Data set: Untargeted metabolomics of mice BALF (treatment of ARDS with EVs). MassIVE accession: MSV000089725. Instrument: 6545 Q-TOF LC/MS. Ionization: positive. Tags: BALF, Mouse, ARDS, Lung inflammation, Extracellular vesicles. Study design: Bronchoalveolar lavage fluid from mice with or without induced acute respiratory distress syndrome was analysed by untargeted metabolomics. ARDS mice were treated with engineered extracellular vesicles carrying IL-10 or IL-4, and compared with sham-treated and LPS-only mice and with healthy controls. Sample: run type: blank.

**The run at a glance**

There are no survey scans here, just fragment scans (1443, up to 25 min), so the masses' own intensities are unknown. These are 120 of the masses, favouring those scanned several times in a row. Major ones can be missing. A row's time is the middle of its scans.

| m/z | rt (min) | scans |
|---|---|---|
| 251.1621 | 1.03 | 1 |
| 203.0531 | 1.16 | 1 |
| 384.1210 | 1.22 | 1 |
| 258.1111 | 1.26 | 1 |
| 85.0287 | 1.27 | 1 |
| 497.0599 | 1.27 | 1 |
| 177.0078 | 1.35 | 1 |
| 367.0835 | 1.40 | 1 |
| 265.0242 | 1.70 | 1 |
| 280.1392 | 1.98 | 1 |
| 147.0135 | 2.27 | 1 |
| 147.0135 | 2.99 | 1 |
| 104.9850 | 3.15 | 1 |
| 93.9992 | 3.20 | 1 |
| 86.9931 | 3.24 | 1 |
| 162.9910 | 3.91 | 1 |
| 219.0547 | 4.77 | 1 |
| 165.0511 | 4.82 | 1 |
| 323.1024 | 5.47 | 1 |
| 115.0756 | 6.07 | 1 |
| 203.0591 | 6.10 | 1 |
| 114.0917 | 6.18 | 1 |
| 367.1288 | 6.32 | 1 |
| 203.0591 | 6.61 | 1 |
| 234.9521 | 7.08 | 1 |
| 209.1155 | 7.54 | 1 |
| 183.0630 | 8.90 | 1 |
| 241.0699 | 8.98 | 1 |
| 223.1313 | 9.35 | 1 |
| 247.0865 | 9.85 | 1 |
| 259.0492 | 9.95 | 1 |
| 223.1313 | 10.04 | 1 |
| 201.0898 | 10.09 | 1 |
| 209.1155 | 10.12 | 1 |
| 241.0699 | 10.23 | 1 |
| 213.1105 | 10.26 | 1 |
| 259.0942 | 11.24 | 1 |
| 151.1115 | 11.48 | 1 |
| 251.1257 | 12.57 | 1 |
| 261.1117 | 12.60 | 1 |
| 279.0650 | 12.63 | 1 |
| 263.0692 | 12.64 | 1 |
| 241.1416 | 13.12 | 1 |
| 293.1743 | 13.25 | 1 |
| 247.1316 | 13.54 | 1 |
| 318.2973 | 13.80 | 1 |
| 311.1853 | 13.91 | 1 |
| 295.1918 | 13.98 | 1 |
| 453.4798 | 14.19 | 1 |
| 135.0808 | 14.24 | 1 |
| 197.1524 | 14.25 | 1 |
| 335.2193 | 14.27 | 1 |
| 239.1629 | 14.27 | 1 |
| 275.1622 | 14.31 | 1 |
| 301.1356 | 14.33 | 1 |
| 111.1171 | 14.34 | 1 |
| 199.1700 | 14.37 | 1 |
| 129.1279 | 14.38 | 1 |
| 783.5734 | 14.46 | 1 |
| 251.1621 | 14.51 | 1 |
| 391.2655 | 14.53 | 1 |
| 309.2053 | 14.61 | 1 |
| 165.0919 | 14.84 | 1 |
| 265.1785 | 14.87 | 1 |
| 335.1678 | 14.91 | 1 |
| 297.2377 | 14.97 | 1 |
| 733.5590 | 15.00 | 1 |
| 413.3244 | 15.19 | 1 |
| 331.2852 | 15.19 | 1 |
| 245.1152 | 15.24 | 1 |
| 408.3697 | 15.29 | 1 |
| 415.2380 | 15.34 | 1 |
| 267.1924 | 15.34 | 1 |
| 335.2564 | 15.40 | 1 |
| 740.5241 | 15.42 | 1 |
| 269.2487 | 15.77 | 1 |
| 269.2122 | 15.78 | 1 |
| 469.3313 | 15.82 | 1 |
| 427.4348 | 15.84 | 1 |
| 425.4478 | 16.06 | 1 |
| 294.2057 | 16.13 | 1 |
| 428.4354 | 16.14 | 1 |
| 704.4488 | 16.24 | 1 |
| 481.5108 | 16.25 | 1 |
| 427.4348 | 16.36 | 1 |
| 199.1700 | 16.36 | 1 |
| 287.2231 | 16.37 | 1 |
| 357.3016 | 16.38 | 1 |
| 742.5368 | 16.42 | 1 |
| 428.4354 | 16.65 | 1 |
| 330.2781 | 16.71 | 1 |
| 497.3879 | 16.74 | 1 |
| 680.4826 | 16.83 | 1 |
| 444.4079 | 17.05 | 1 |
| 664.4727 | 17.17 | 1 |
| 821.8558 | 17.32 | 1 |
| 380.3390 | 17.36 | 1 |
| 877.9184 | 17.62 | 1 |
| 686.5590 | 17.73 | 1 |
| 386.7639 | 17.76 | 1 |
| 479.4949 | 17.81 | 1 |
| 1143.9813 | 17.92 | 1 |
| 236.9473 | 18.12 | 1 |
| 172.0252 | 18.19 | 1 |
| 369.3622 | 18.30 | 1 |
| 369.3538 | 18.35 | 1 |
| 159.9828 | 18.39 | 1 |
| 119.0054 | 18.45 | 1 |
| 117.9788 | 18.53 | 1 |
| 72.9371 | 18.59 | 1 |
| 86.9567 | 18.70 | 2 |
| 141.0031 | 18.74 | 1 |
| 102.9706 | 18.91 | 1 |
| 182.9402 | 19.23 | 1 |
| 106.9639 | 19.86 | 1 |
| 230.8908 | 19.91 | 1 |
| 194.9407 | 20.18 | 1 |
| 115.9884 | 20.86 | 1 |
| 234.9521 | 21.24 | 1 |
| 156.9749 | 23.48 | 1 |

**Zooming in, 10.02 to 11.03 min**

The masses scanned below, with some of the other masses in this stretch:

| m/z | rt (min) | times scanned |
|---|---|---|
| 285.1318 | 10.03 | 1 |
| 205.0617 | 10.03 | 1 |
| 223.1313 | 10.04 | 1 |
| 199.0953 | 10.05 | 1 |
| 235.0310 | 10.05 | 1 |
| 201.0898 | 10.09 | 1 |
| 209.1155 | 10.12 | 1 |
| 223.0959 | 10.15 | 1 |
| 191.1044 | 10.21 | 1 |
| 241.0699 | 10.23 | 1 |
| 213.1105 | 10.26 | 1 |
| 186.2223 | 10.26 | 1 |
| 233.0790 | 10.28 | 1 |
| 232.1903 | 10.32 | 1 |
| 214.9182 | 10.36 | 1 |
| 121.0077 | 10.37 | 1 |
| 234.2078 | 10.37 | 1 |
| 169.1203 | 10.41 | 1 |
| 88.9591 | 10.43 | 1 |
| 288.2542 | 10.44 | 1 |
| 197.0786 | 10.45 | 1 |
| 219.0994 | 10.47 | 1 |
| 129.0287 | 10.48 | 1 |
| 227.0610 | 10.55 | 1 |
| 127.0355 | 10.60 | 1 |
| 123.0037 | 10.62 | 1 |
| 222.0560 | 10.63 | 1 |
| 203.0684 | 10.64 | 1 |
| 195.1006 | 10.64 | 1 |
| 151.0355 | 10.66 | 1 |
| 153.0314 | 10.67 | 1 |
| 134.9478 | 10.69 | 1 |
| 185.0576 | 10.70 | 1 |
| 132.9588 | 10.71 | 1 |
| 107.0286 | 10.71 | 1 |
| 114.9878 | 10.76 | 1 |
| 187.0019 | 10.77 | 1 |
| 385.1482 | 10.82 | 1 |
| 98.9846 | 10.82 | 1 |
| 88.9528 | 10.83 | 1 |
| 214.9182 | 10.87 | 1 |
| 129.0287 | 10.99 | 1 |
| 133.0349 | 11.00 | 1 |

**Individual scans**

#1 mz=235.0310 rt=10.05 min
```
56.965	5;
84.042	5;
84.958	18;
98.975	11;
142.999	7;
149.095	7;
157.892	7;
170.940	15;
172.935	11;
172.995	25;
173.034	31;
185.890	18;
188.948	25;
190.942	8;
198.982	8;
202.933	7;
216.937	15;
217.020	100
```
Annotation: Losses from the precursor: H2O to 217.020.

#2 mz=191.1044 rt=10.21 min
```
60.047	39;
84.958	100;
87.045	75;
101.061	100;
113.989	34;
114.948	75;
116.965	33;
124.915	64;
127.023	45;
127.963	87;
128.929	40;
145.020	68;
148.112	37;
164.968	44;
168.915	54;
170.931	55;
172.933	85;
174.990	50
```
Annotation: Unknown.

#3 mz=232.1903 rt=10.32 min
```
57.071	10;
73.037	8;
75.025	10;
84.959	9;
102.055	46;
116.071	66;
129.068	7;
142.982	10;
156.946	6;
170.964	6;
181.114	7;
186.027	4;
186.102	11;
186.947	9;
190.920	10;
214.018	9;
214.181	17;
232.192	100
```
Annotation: Tentative composition C12H26NO3+. (p = 0.58).
Peak formulas, by exact mass: 232.192 precursor; 214.181 C12H24NO2+; 116.071 C5H10NO2+; 102.055 C4H8NO2+; 57.071 C4H9+

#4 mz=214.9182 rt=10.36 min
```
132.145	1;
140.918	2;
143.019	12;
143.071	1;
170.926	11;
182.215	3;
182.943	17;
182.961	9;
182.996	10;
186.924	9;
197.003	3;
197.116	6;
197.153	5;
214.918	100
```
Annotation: Reads as inorganic or metal-containing ion. This scan alone may not settle the call. (p = 0.75)

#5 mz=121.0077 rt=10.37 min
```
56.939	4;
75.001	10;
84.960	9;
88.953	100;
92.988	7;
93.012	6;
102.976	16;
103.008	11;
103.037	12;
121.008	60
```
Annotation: Reads as inorganic or metal-containing ion. (p = 0.80)

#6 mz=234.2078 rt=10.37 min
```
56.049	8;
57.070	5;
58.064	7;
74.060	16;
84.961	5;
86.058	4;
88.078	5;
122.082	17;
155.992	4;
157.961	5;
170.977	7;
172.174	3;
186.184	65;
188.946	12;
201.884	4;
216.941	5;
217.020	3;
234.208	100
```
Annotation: C12H28NO3+; most likely C12H27NO3 as [M+H]+. No structure assigned. This scan alone may not settle the call. (p = 0.76).
Peak formulas, by exact mass: 234.208 precursor; 186.184 C11H24NO+; 122.082 C4H12NO3+; 74.060 C3H8NO+; 58.064 C3H8N+; 57.070 C4H9+; 56.049 C3H6N+

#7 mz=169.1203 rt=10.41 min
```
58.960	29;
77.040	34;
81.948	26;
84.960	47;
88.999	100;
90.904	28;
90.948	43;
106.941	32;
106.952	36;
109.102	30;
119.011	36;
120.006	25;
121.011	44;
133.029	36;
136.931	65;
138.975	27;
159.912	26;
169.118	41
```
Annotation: No confident match or formula.

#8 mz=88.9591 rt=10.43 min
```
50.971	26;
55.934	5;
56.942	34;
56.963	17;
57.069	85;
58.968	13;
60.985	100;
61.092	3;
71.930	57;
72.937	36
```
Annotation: Reads as inorganic or metal-containing ion. (p = 0.80)

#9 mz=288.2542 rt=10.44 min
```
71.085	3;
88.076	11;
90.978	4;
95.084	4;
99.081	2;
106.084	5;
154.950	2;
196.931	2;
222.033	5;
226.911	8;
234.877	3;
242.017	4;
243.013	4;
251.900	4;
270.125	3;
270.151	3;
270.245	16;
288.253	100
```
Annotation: C16H34NO3+; most likely C16H33NO3 as [M+H]+. No structure assigned.

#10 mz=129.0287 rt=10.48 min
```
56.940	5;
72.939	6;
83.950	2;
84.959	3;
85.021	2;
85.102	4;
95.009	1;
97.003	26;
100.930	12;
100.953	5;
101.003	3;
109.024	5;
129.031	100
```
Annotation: Reads as inorganic or metal-containing ion. This scan alone may not settle the call. (p = 0.71)

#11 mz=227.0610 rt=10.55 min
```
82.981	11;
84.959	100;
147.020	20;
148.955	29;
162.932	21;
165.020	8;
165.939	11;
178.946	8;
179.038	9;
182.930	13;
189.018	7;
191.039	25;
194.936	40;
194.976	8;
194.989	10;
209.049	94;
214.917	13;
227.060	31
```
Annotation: Tentative composition C8H11N4O2S+. This scan alone may not settle the call. Some main peaks are unassigned, so the spectrum may be mixed.

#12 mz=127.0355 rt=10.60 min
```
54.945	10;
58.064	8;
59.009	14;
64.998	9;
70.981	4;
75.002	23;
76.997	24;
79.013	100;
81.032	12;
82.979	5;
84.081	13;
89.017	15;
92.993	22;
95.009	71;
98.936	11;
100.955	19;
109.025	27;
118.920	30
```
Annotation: Likely magnesium adduct ion: MgC3H7N2O2+. (p = 0.71)

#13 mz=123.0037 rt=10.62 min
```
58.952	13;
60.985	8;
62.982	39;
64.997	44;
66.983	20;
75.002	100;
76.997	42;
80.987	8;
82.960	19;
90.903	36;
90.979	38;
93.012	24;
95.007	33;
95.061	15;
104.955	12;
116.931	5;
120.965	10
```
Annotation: Reads as inorganic or metal-containing ion. This scan alone may not settle the call. (p = 0.70)

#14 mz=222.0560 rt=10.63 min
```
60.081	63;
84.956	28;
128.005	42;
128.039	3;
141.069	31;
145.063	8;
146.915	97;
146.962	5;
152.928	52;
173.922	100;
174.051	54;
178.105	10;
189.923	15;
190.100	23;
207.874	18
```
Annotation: Composition C9H13NNaO2S+; not identified further. This ion alone may not settle the call. Some main peaks are unassigned, so the spectrum may be mixed.

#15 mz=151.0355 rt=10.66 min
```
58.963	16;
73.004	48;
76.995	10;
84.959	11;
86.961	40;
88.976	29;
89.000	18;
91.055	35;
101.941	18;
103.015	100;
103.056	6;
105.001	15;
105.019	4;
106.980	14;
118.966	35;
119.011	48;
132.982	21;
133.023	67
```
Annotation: Not annotated.

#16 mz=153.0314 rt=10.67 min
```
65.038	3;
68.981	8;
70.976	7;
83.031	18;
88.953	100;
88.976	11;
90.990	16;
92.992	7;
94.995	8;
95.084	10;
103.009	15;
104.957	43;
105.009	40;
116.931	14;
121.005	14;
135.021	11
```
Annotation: Tentative composition C4H10O4P+. Some main peaks are unassigned, so the spectrum may be mixed.

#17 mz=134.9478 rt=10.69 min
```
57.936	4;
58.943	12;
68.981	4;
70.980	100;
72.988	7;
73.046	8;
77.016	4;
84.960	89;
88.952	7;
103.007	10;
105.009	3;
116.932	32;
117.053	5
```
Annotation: Reads as inorganic or metal-containing ion. (p = 0.80)

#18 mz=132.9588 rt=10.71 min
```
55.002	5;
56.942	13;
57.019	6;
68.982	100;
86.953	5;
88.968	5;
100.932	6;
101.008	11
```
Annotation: Reads as inorganic or metal-containing ion. (p = 0.80)

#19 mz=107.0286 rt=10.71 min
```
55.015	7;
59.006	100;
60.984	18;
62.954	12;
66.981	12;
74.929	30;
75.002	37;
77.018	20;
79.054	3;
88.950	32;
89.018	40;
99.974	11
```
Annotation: Losses from the precursor: H2O to 89.018, CH2O to 77.018, CH4O to 75.002.

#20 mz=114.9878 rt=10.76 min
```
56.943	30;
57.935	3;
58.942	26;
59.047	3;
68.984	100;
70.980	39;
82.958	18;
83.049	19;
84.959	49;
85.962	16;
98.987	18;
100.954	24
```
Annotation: Reads as inorganic or metal-containing ion. (p = 0.80)

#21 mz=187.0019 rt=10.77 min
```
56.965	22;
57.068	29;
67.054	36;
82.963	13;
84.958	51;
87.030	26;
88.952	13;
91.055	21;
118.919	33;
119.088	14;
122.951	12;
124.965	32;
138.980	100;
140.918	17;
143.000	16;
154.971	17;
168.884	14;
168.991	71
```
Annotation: Tentative composition C3H8O7P+. This scan alone may not settle the call. Some main peaks are unassigned, so the spectrum may be mixed.

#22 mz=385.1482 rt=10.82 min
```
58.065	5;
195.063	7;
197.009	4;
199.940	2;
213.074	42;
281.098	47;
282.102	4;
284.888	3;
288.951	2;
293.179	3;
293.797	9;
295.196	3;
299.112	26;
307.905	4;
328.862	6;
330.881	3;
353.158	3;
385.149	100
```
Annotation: [M+Na]+ of C16H26O9; best candidate, uncertain: CC(O)CC(=O)OC(C)CC(=O)OC(C)CC(=O)OC(C)CC(=O)O. (p = 0.68). Class: Carboxylic acids and derivatives. This ion alone may not settle the call.
Peak formulas, by exact mass: 385.149 precursor; 281.098 C12H18NaO6+; 213.074 C8H14NaO5+; 197.009 C8H5O6+; 195.063 C8H12NaO4+

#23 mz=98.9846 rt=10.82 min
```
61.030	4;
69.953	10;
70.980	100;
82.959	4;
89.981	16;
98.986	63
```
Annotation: Reads as inorganic or metal-containing ion. (p = 0.80)

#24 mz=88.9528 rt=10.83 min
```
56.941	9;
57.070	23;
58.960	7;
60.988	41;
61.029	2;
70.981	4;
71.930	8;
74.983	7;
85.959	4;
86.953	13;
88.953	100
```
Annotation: Reads as inorganic or metal-containing ion. (p = 0.80)

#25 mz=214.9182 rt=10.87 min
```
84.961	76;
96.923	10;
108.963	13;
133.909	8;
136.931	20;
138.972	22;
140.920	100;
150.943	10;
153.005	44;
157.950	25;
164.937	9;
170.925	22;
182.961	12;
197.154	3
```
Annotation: Reads as inorganic or metal-containing ion. This scan alone may not settle the call. (p = 0.72)

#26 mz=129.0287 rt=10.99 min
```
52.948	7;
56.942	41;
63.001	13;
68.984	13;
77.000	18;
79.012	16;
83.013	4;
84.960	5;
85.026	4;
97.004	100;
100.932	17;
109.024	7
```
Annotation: Reads as inorganic or metal-containing ion. This scan alone may not settle the call. (p = 0.74)

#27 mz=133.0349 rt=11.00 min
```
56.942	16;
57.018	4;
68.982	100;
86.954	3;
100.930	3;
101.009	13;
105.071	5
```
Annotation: Likely magnesium adduct ion: MgC3H9O4+. (p = 0.74)

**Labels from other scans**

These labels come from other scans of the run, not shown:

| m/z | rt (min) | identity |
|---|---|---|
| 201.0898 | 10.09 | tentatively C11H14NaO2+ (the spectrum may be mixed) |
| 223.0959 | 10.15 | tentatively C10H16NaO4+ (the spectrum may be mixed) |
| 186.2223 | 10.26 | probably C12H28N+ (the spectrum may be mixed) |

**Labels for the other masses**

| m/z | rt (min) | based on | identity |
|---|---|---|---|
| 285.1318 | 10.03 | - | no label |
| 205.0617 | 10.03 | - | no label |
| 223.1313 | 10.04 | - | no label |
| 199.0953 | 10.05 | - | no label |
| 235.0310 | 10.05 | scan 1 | no label |
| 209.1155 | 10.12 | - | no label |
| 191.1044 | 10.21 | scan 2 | no label |
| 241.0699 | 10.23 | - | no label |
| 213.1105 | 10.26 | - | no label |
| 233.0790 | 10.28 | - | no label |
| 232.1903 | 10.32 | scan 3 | tentatively C12H26NO3+ |
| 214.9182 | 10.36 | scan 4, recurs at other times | probably an inorganic or metal-containing ion (perhaps background, or a peak's tail) |
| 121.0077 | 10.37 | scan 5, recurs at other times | probably an inorganic or metal-containing ion (perhaps background, or a peak's tail) |
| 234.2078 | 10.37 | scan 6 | probably C12H27NO3 [M+H]+ |
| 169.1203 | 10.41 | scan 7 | no label |
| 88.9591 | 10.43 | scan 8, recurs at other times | probably an inorganic or metal-containing ion (perhaps background, or a peak's tail) |
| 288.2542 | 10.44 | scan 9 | probably C16H33NO3 [M+H]+ |
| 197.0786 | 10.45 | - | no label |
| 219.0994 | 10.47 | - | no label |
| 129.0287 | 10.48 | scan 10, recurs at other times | probably an inorganic or metal-containing ion (perhaps background, or a peak's tail) |
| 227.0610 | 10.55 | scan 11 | tentatively C8H11N4O2S+ (the spectrum may be mixed) |
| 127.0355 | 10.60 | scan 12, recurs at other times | probably a magnesium adduct ion (perhaps background, or a peak's tail) |
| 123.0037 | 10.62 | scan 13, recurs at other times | probably an inorganic or metal-containing ion (perhaps background, or a peak's tail) |
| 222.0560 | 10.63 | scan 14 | probably C9H13NNaO2S+ (the spectrum may be mixed) |
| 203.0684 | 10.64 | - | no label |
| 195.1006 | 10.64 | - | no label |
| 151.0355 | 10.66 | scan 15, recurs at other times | no label (perhaps background, or a peak's tail) |
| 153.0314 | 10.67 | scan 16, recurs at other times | tentatively C4H10O4P+ (the spectrum may be mixed) (perhaps background, or a peak's tail) |
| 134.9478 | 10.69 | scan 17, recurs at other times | probably an inorganic or metal-containing ion (perhaps background, or a peak's tail) |
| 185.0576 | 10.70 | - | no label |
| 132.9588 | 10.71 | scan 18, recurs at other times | probably an inorganic or metal-containing ion (perhaps background, or a peak's tail) |
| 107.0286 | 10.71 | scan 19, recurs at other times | no label (perhaps background, or a peak's tail) |
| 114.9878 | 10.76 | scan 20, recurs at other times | probably an inorganic or metal-containing ion (perhaps background, or a peak's tail) |
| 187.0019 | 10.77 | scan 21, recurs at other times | tentatively C3H8O7P+ (the spectrum may be mixed) (perhaps background, or a peak's tail) |
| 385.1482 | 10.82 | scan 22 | tentatively CC(O)CC(=O)OC(C)CC(=O)OC(C)CC(=O)OC(C)CC(=O)O, C16H26O9 [M+Na]+ |
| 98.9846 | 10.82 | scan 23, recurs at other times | probably an inorganic or metal-containing ion (perhaps background, or a peak's tail) |
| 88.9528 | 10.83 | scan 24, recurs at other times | probably an inorganic or metal-containing ion (perhaps background, or a peak's tail) |
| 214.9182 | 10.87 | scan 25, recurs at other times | probably an inorganic or metal-containing ion (perhaps background, or a peak's tail) |
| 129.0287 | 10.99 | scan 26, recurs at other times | probably an inorganic or metal-containing ion (perhaps background, or a peak's tail) |
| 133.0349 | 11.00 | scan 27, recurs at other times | probably a magnesium adduct ion (perhaps background, or a peak's tail) |